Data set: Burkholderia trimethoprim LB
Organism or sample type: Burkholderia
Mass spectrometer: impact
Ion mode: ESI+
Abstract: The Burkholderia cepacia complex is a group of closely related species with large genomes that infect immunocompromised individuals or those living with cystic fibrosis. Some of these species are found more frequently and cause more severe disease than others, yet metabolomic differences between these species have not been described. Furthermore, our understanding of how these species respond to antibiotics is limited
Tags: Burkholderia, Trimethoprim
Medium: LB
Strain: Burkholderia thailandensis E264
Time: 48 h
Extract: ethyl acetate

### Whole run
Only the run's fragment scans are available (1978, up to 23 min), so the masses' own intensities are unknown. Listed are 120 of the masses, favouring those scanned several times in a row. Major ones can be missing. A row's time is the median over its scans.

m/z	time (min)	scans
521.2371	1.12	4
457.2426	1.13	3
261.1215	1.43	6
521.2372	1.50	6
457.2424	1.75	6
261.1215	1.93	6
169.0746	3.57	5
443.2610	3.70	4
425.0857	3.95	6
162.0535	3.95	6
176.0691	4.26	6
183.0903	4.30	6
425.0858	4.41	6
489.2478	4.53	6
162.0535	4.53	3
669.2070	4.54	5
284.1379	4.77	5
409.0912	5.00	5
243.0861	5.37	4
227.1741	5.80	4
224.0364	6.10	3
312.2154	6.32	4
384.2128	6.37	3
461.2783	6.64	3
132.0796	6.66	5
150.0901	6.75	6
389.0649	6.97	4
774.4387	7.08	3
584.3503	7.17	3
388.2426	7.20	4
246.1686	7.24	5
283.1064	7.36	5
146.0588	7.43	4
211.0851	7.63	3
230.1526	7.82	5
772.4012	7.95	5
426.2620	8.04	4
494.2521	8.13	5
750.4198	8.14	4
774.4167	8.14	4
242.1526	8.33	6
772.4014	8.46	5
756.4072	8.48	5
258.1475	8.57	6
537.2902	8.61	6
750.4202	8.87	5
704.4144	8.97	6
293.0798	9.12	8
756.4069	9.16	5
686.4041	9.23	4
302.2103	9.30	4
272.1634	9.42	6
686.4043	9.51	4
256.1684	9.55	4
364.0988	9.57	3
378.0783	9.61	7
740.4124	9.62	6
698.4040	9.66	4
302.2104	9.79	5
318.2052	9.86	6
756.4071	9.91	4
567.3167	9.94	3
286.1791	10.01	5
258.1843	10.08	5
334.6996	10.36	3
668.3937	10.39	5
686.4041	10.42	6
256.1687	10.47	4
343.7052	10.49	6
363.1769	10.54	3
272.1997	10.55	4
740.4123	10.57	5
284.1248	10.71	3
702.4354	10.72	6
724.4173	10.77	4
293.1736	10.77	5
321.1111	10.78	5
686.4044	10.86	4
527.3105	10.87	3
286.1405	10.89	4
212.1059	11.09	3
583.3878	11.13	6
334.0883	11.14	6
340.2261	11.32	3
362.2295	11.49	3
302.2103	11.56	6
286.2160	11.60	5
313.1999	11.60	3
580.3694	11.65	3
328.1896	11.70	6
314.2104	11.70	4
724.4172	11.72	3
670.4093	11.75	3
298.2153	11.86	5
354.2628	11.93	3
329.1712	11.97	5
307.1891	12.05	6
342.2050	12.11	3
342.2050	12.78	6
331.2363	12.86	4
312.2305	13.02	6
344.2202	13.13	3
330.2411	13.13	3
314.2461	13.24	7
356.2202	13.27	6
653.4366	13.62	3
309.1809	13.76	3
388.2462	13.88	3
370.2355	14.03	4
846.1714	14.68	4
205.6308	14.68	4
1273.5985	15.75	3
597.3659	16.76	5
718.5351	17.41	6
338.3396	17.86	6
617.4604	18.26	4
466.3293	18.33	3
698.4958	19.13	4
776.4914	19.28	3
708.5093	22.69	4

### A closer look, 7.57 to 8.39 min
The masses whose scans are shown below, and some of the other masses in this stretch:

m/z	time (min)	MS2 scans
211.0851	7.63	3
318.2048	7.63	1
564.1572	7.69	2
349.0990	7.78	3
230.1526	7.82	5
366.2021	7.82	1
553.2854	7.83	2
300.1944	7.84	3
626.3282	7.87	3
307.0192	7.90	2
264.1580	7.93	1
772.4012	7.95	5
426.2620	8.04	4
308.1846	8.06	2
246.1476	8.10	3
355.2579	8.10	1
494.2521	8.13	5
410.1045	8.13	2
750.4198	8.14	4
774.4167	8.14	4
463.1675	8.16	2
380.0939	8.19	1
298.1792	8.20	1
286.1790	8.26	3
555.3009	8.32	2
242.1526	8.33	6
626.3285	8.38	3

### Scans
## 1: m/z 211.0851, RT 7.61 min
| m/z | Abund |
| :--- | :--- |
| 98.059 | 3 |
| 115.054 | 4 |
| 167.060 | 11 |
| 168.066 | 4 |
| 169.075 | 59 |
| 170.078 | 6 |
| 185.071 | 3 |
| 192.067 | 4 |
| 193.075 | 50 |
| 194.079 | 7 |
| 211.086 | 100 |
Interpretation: Putatively 1-acetyl beta carboline (C13H10N2O, [M+H]+): CC(=O)c1nccc2c1[nH]c1ccccc12.
Peak assignments: 167.060 = C11H7N2+ (loss of C2H4O) | 169.075 = C11H9N2+ (loss of C2H2O) | 185.071 = C11H9N2O+ (loss of C2H2) | 193.075 = C13H9N2+ (loss of H2O) | 211.086 = C13H11N2O+ (precursor)

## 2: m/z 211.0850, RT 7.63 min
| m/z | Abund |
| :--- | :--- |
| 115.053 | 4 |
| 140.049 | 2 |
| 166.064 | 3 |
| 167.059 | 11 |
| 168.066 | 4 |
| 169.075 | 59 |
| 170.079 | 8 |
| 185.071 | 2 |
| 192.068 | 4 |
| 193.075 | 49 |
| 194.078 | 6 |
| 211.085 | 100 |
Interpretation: [M+H]+ of 1-acetyl beta carboline (C13H10N2O); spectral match. CC(=O)c1nccc2c1[nH]c1ccccc12.
Peak assignments: 166.064 = C12H8N+ (loss of CH3NO) | 167.059 = C11H7N2+ (loss of C2H4O) | 169.075 = C11H9N2+ (loss of C2H2O) | 185.071 = C11H9N2O+ (loss of C2H2) | 193.075 = C13H9N2+ (loss of H2O) | 211.085 = C13H11N2O+ (precursor)

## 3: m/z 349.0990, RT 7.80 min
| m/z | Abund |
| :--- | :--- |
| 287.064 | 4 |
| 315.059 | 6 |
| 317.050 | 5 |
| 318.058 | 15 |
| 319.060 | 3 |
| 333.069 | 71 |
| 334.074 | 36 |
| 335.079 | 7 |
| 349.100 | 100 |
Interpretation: Losses from the precursor: CH5N to 318.058. Candidate ion formulas, none certain: C20H17N2O2S+ 0.32; C14H18N2NaO7+ 0.12; C9H22N2O10P+ 0.09.

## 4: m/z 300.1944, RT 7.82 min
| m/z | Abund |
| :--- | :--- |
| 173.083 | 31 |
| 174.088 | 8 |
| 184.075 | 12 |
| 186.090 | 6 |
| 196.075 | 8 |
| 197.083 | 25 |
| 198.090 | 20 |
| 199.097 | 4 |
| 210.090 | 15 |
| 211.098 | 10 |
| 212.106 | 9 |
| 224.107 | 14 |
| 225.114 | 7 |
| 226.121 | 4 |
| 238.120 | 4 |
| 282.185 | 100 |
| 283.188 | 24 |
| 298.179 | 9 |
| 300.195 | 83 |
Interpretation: Ion C19H26NO2+, likely [M+H]+ of C19H25NO2; structure open. Confidence 0.95.
Peak assignments: 173.083 = C11H11NO+• | 184.075 = C12H10NO+ | 186.090 = C12H12NO+ | 197.083 = C13H11NO+• | 198.090 = C13H12NO+ | 211.098 = C14H13NO+• | 212.106 = C14H14NO+ (loss of C5H12O) | 226.121 = C15H16NO+ (loss of C4H10O) | 238.120 = C16H16NO+ | 282.185 = C19H24NO+ (loss of H2O) | 300.195 = C19H26NO2+ (precursor)

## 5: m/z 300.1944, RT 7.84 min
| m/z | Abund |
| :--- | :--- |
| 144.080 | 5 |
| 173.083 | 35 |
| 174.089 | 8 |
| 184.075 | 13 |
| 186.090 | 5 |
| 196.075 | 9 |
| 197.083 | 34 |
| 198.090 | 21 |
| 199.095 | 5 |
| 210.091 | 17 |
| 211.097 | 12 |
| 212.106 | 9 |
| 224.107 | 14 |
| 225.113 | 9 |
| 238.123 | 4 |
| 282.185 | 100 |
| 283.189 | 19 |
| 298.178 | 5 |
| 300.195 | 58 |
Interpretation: Ion C19H26NO2+, likely [M+H]+ of C19H25NO2; structure open. Confidence 0.95.
Peak assignments: 144.080 = C10H10N+ | 173.083 = C11H11NO+• | 184.075 = C12H10NO+ | 186.090 = C12H12NO+ | 197.083 = C13H11NO+• | 198.090 = C13H12NO+ | 211.097 = C14H13NO+• | 212.106 = C14H14NO+ (loss of C5H12O) | 238.123 = C16H16NO+ | 282.185 = C19H24NO+ (loss of H2O) | 300.195 = C19H26NO2+ (precursor)

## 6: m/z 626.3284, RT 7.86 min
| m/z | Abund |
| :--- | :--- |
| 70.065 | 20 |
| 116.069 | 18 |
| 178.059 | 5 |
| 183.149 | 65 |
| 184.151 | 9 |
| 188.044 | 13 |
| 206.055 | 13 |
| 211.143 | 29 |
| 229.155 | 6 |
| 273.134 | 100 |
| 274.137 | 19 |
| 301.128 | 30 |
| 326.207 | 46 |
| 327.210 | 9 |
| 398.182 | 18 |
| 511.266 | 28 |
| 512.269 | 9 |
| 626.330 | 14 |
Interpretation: Ion C31H44N7O7+, likely [M+H]+ of C31H43N7O7; structure open. Confidence 0.75.
Peak assignments: 70.065 = C4H8N+ | 116.069 = C5H10NO2+ | 183.149 = C10H19N2O+ | 188.044 = C9H6N3O2+ | 206.055 = C9H8N3O3+ | 211.143 = C11H19N2O2+ | 229.155 = C11H21N2O3+ | 398.182 = C20H24N5O4+ | 626.330 = C31H44N7O7+ (precursor)

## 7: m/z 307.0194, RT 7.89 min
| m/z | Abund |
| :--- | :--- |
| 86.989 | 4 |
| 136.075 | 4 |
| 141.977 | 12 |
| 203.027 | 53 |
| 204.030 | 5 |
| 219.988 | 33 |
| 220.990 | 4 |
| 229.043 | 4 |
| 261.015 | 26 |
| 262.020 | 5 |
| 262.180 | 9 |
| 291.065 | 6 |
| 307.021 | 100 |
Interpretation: Tentatively O=C(O)C1CSC(c2csc(-c3ccccc3O)n2)=N1 (C13H10N2O3S2, [M+H]+). Confidence 0.52.
Peak assignments: 86.989 = C3H3OS+ | 141.977 = C5H4NS2+ | 203.027 = C10H7N2OS+ | 219.988 = C10H6NOS2+ (loss of C3H5NO2) | 229.043 = C12H9N2OS+ (loss of CH2O2S) | 261.015 = C12H9N2OS2+ (loss of CH2O2) | 307.021 = C13H11N2O3S2+ (precursor)
Chance of each structure for C13H10N2O3S2 [M+H]+: 0.52 O=C(O)C1CSC(c2csc(-c3ccccc3O)n2)=N1 | 0.06 C=COc1ccc2nc(C3=NC(C(=O)O)CS3)sc2c1 | 0.03 O=C(O)C1CSC(C=Cc2nc3ccc(O)cc3s2)=N1 | 0.39 not listed

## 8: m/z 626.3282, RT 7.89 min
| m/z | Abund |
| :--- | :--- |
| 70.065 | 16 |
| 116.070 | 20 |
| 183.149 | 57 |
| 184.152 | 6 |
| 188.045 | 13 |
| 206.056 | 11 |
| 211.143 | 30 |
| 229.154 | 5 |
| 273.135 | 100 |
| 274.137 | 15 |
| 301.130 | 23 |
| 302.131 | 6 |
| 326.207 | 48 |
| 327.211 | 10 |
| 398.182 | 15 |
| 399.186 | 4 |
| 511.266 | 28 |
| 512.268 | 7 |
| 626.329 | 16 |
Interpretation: Ion C31H44N7O7+, likely [M+H]+ of C31H43N7O7; structure open. Confidence 0.75.
Peak assignments: 70.065 = C4H8N+ | 116.070 = C5H10NO2+ | 183.149 = C10H19N2O+ | 188.045 = C9H6N3O2+ | 206.056 = C9H8N3O3+ | 211.143 = C11H19N2O2+ | 229.154 = C11H21N2O3+ | 398.182 = C20H24N5O4+ | 626.329 = C31H44N7O7+ (precursor)

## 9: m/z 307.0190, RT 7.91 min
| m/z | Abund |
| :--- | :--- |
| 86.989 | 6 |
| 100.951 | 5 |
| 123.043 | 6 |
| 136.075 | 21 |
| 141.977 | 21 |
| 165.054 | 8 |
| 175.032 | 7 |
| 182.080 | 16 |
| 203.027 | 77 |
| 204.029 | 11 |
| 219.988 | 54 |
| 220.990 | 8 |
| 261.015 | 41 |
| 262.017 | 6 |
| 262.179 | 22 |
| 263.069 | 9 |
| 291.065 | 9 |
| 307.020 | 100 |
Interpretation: Tentatively O=C(O)C1CSC(c2csc(-c3ccccc3O)n2)=N1 (C13H10N2O3S2, [M+H]+). Confidence 0.68. Likely class: Carboxylic acids and derivatives.
Peak assignments: 86.989 = C3H3OS+ | 100.951 = C3HS2+ | 123.043 = C7H7O2+ | 141.977 = C5H4NS2+ | 165.054 = C9H9O3+ | 175.032 = C9H7N2S+ | 203.027 = C10H7N2OS+ | 219.988 = C10H6NOS2+ (loss of C3H5NO2) | 261.015 = C12H9N2OS2+ (loss of CH2O2) | 307.020 = C13H11N2O3S2+ (precursor)
Chance of each structure for C13H10N2O3S2 [M+H]+: 0.68 O=C(O)C1CSC(c2csc(-c3ccccc3O)n2)=N1 | 0.32 not listed

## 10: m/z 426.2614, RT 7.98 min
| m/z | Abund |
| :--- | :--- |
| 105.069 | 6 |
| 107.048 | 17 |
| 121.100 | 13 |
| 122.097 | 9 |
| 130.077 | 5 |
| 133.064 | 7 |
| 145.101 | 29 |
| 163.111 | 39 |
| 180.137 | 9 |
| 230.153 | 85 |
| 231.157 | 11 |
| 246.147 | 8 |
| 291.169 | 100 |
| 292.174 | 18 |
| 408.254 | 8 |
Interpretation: Tentative composition C26H36NO4+. Confidence 0.51.
Peak assignments: 105.069 = C8H9+ | 107.048 = C7H7O+ | 121.100 = C9H13+ | 133.064 = C9H9O+ | 145.101 = C11H13+ | 163.111 = C11H15O+ | 180.137 = C11H18NO+ | 230.153 = C15H20NO+ | 246.147 = C15H20NO2+ | 408.254 = C26H34NO3+ (loss of H2O)

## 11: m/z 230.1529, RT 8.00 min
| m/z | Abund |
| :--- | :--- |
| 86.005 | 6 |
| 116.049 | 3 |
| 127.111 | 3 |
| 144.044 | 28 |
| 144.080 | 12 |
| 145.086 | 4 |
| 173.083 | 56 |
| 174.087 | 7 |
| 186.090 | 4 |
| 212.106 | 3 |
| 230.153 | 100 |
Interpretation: Tentatively 3-Methyl-2-pentyl-1H-quinolin-4-one, CCCCCc1[nH]c2ccccc2c(=O)c1C (C15H19NO, [M+H]+). Confidence 0.55. Likely class: Quinolines and derivatives.
Peak assignments: 116.049 = C8H6N+ | 127.111 = C8H15O+ | 144.044 = C9H6NO+ (loss of C6H14) | 144.080 = C10H10N+ (loss of C5H10O) | 173.083 = C11H11NO+• | 186.090 = C12H12NO+ (loss of C3H8) | 230.153 = C15H20NO+ (precursor)
Chance of each structure for C15H19NO [M+H]+: 0.55 3-Methyl-2-pentyl-1H-quinolin-4-one, CCCCCc1[nH]c2ccccc2c(=O)c1C | 0.12 2-methyl-3-pentyl-1H-quinolin-4-one, CCCCCc1c(C)[nH]c2ccccc2c1=O | 0.05 4-methoxy-2-pentylquinoline, CCCCCc1cc(OC)c2ccccc2n1 | 0.04 1-Methyl-2-pentyl-4(1H)-quinolinone, CCCCCc1cc(=O)c2ccccc2n1C | 0.24 not listed

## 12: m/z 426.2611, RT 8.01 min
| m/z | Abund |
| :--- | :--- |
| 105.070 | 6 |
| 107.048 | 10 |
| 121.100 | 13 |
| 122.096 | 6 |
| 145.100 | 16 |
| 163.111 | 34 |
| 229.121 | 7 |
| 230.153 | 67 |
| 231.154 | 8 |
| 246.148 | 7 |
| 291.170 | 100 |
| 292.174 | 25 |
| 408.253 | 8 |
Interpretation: Tentative composition C26H36NO4+. Confidence 0.51.
Peak assignments: 105.070 = C8H9+ | 107.048 = C7H7O+ | 121.100 = C9H13+ | 122.096 = C8H12N+ | 145.100 = C11H13+ | 163.111 = C11H15O+ | 229.121 = C15H17O2+ | 230.153 = C15H20NO+ | 246.148 = C15H20NO2+ | 408.253 = C26H34NO3+ (loss of H2O)

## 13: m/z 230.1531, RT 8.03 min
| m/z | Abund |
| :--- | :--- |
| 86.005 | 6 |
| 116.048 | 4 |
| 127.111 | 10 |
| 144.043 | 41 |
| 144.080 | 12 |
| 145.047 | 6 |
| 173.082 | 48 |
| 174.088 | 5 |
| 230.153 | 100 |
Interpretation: Ion C15H20NO+, likely [M+H]+ of C15H19NO; structure open. Confidence 0.86.
Peak assignments: 116.048 = C8H6N+ | 127.111 = C8H15O+ | 144.043 = C9H6NO+ (loss of C6H14) | 144.080 = C10H10N+ (loss of C5H10O) | 173.082 = C11H11NO+• | 230.153 = C15H20NO+ (precursor)
Chance of each structure for C15H19NO [M+H]+: 0.32 1-Methyl-2-pentyl-4(1H)-quinolinone, CCCCCc1cc(=O)c2ccccc2n1C | 0.11 4-methoxy-2-pentylquinoline, CCCCCc1cc(OC)c2ccccc2n1 | 0.03 3-Methyl-2-pentyl-1H-quinolin-4-one, CCCCCc1[nH]c2ccccc2c(=O)c1C | 0.54 not listed

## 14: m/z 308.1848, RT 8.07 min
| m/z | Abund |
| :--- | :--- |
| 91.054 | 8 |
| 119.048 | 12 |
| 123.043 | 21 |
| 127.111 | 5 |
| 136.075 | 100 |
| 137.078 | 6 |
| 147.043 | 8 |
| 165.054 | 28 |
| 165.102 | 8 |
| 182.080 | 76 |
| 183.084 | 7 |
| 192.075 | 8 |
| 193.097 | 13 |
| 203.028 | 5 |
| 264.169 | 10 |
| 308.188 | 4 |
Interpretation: [M+H]+, C17H25NO4, CCCCCCCC(=O)NC(Cc1ccc(O)cc1)C(=O)O, Tyr-C8:0 [level 2].
Peak assignments: 91.054 = C7H7+ benzyl/tropylium | 119.048 = C8H7O+ | 123.043 = C7H7O2+ | 127.111 = C8H15O+ from *C(=O)CCCCCCC | 136.075 = C8H10NO+ tyrosine immonium | 147.043 = C9H7O2+ | 165.054 = C9H9O3+ from *C(Cc1ccc(O)cc1)C(=O)O | 182.080 = C9H12NO3+ from *NC(Cc1ccc(O)cc1)C(=O)O

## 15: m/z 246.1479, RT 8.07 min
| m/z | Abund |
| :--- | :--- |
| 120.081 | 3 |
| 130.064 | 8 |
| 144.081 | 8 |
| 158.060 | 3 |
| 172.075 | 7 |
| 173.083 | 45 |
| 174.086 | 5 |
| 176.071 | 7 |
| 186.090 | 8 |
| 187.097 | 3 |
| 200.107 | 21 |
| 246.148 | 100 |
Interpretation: Ion formula C15H20NO2+; adduct and structure open. Confidence 1.00.
Peak assignments: 120.081 = C8H10N+ | 130.064 = C9H8N+ | 144.081 = C10H10N+ | 158.060 = C10H8NO+ (loss of C5H12O) | 172.075 = C11H10NO+ (loss of C4H10O) | 173.083 = C11H11NO+• | 186.090 = C12H12NO+ (loss of C3H8O) | 200.107 = C13H14NO+ (loss of C2H6O) | 246.148 = C15H20NO2+ (precursor)

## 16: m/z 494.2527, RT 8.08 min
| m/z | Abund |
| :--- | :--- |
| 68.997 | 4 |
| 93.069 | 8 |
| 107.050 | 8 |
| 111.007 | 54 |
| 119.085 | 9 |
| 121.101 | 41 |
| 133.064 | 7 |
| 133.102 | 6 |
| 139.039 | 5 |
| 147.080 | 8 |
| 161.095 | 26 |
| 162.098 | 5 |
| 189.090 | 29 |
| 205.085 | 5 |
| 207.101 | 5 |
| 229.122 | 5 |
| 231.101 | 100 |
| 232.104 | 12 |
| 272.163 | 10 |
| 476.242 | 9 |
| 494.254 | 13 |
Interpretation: Low-mass fragments fit 121.101 C9H13+, 119.085 C9H11+, 111.007 C5H3O3+, 107.050 C7H7O+, 93.069 C7H9+.

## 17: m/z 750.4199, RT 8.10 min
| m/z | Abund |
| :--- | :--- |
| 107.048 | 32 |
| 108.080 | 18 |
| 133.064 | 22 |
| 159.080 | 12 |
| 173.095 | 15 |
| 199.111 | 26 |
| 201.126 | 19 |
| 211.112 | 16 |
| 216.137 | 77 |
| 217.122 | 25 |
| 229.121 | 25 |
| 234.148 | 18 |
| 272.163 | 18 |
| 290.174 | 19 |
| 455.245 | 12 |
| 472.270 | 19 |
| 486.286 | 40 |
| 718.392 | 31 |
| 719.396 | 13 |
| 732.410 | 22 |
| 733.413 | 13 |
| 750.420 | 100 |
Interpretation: Losses from the precursor: H2O to 732.410, CH4O to 718.392. Low-mass fragments fit 108.080 C7H10N+.

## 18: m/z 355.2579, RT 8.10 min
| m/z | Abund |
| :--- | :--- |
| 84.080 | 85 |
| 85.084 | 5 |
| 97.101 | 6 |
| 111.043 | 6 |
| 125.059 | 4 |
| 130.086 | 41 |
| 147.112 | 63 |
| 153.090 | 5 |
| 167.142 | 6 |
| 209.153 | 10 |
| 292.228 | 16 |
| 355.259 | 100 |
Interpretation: Ion C19H35N2O4+, likely [M+H]+ of C19H34N2O4; structure open. Confidence 0.85.
Peak assignments: 84.080 = C5H10N+ | 97.101 = C7H13+ | 111.043 = C6H7O2+ | 125.059 = C7H9O2+ | 130.086 = C6H12NO2+ | 147.112 = C6H15N2O2+ | 153.090 = C9H13O2+ | 167.142 = C11H19O+ | 209.153 = C13H21O2+ | 355.259 = C19H35N2O4+ (precursor)

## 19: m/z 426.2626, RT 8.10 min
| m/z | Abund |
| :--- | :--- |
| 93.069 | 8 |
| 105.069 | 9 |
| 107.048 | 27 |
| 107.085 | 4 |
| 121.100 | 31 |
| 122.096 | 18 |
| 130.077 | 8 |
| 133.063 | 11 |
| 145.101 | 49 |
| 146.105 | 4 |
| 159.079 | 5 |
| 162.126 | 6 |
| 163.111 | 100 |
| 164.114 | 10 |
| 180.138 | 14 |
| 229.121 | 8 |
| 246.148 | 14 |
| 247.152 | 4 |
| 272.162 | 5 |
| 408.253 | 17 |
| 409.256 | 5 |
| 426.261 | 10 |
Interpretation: Tentative composition C26H36NO4+. Confidence 0.76.
Peak assignments: 93.069 = C7H9+ | 105.069 = C8H9+ | 107.048 = C7H7O+ | 107.085 = C8H11+ | 121.100 = C9H13+ | 122.096 = C8H12N+ | 133.063 = C9H9O+ | 145.101 = C11H13+ | 159.079 = C11H11O+ | 162.126 = C11H16N+ | 163.111 = C11H15O+ | 180.138 = C11H18NO+ | 229.121 = C15H17O2+ | 246.148 = C15H20NO2+ | 272.162 = C17H22NO2+ | 408.253 = C26H34NO3+ (loss of H2O) | 426.261 = C26H36NO4+ (precursor)

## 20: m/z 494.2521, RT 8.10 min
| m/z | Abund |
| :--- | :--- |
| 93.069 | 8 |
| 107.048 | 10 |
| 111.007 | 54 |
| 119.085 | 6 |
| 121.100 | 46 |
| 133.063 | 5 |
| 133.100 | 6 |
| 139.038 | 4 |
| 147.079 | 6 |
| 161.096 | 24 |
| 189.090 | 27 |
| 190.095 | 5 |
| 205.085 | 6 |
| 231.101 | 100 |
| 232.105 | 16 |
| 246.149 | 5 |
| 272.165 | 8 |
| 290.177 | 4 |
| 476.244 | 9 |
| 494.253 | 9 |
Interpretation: Low-mass fragments fit 133.100 C10H13+, 121.100 C9H13+, 119.085 C9H11+, 111.007 C5H3O3+, 93.069 C7H9+. Candidate ion formulas, none certain: C24H41NNaO6S+ 0.37.

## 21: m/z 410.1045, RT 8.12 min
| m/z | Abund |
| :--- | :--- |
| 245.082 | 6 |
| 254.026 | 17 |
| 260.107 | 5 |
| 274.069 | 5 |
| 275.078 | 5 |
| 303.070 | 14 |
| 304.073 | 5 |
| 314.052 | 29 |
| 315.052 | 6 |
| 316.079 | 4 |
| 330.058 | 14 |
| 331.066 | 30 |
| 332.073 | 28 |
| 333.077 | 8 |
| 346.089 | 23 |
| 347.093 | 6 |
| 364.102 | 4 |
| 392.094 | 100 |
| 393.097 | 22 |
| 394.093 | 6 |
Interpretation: Losses from the precursor: H2O to 392.094, CH2O2 + H2O to 346.089.

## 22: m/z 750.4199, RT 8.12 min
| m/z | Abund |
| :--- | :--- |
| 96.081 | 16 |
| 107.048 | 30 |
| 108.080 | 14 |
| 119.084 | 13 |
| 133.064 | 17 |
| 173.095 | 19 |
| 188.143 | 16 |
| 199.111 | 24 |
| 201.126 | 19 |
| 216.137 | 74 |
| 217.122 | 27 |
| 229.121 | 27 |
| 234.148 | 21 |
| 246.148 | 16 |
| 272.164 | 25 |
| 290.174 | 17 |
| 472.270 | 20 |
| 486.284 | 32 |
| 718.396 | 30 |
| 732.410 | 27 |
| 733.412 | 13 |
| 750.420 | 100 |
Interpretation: Losses from the precursor: H2O to 732.410, CH4O to 718.396. Low-mass fragments fit 119.084 C9H11+, 108.080 C7H10N+, 96.081 C6H10N+.

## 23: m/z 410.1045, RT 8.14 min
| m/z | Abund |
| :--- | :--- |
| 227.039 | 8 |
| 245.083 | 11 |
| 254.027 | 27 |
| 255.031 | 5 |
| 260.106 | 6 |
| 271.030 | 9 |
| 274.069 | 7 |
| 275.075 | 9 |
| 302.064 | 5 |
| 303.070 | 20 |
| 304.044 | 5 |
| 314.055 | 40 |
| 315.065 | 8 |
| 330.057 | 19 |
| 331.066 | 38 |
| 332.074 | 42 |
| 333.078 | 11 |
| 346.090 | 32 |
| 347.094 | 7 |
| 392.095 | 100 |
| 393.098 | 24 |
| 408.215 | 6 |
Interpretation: Losses from the precursor: H2O to 392.095, CH2O2 + H2O to 346.090.

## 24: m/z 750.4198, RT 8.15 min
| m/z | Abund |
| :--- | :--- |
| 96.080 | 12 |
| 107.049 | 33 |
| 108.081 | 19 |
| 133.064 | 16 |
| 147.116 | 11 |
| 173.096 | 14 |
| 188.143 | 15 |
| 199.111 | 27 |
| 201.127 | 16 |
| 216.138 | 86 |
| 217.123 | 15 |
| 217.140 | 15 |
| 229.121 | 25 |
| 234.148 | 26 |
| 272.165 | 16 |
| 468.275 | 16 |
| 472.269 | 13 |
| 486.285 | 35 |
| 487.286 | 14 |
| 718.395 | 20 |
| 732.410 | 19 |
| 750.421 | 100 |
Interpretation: Losses from the precursor: H2O to 732.410, CH4O to 718.395. Low-mass fragments fit 147.116 C11H15+, 108.081 C7H10N+, 96.080 C6H10N+.

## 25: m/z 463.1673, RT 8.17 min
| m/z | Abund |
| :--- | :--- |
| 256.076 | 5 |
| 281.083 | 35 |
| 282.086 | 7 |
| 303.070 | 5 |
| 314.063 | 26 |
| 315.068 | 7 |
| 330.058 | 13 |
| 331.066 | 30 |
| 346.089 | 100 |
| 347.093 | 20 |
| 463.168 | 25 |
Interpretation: No annotation.

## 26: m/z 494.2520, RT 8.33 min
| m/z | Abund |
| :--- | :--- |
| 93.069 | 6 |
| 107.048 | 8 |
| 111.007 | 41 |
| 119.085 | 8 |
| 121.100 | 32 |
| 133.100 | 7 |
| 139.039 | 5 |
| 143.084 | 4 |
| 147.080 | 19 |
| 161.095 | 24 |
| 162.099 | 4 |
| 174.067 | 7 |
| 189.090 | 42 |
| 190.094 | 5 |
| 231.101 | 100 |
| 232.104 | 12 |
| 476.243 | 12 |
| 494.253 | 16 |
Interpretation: Losses from the precursor: H2O to 476.243. Low-mass fragments fit 133.100 C10H13+, 121.100 C9H13+, 119.085 C9H11+, 111.007 C5H3O3+, 93.069 C7H9+. Candidate ion formulas, none certain: C24H41NNaO6S+ 0.34.

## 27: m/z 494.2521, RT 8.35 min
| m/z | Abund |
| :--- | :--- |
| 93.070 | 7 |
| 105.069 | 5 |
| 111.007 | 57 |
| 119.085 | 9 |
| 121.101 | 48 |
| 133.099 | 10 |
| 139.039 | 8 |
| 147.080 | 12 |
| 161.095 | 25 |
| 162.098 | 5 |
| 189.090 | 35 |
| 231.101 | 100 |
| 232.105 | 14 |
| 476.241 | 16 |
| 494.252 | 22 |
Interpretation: Losses from the precursor: H2O to 476.241. Low-mass fragments fit 121.101 C9H13+, 119.085 C9H11+, 111.007 C5H3O3+, 93.070 C7H9+.

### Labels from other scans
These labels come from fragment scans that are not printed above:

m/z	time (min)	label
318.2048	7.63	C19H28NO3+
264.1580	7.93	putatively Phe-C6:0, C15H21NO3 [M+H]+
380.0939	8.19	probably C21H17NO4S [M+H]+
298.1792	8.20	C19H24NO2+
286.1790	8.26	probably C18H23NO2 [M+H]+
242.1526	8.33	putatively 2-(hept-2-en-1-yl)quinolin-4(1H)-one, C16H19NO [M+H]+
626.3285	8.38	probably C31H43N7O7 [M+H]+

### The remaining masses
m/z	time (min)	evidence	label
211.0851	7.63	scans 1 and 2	putatively 1-acetyl beta carboline, C13H10N2O [M+H]+
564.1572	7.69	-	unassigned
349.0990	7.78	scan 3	unassigned
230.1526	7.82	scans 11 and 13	tentatively 3-Methyl-2-pentyl-1H-quinolin-4-one, C15H19NO [M+H]+
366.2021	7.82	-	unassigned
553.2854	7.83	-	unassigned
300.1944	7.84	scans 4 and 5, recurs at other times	probably C19H25NO2 [M+H]+ (perhaps background, or a peak's tail)
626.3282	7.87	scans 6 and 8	probably C31H43N7O7 [M+H]+
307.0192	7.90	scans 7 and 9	tentatively O=C(O)C1CSC(c2csc(-c3ccccc3O)n2)=N1, C13H10N2O3S2 [M+H]+
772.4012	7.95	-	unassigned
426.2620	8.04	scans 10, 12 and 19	tentatively C26H36NO4+
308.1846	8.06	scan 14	putatively Tyr-C8:0, C17H25NO4 [M+H]+
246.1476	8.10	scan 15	C15H20NO2+
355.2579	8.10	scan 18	probably C19H34N2O4 [M+H]+
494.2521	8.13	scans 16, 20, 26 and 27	unassigned
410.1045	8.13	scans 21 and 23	unassigned
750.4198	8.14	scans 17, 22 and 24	unassigned
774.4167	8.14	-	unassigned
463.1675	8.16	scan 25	unassigned
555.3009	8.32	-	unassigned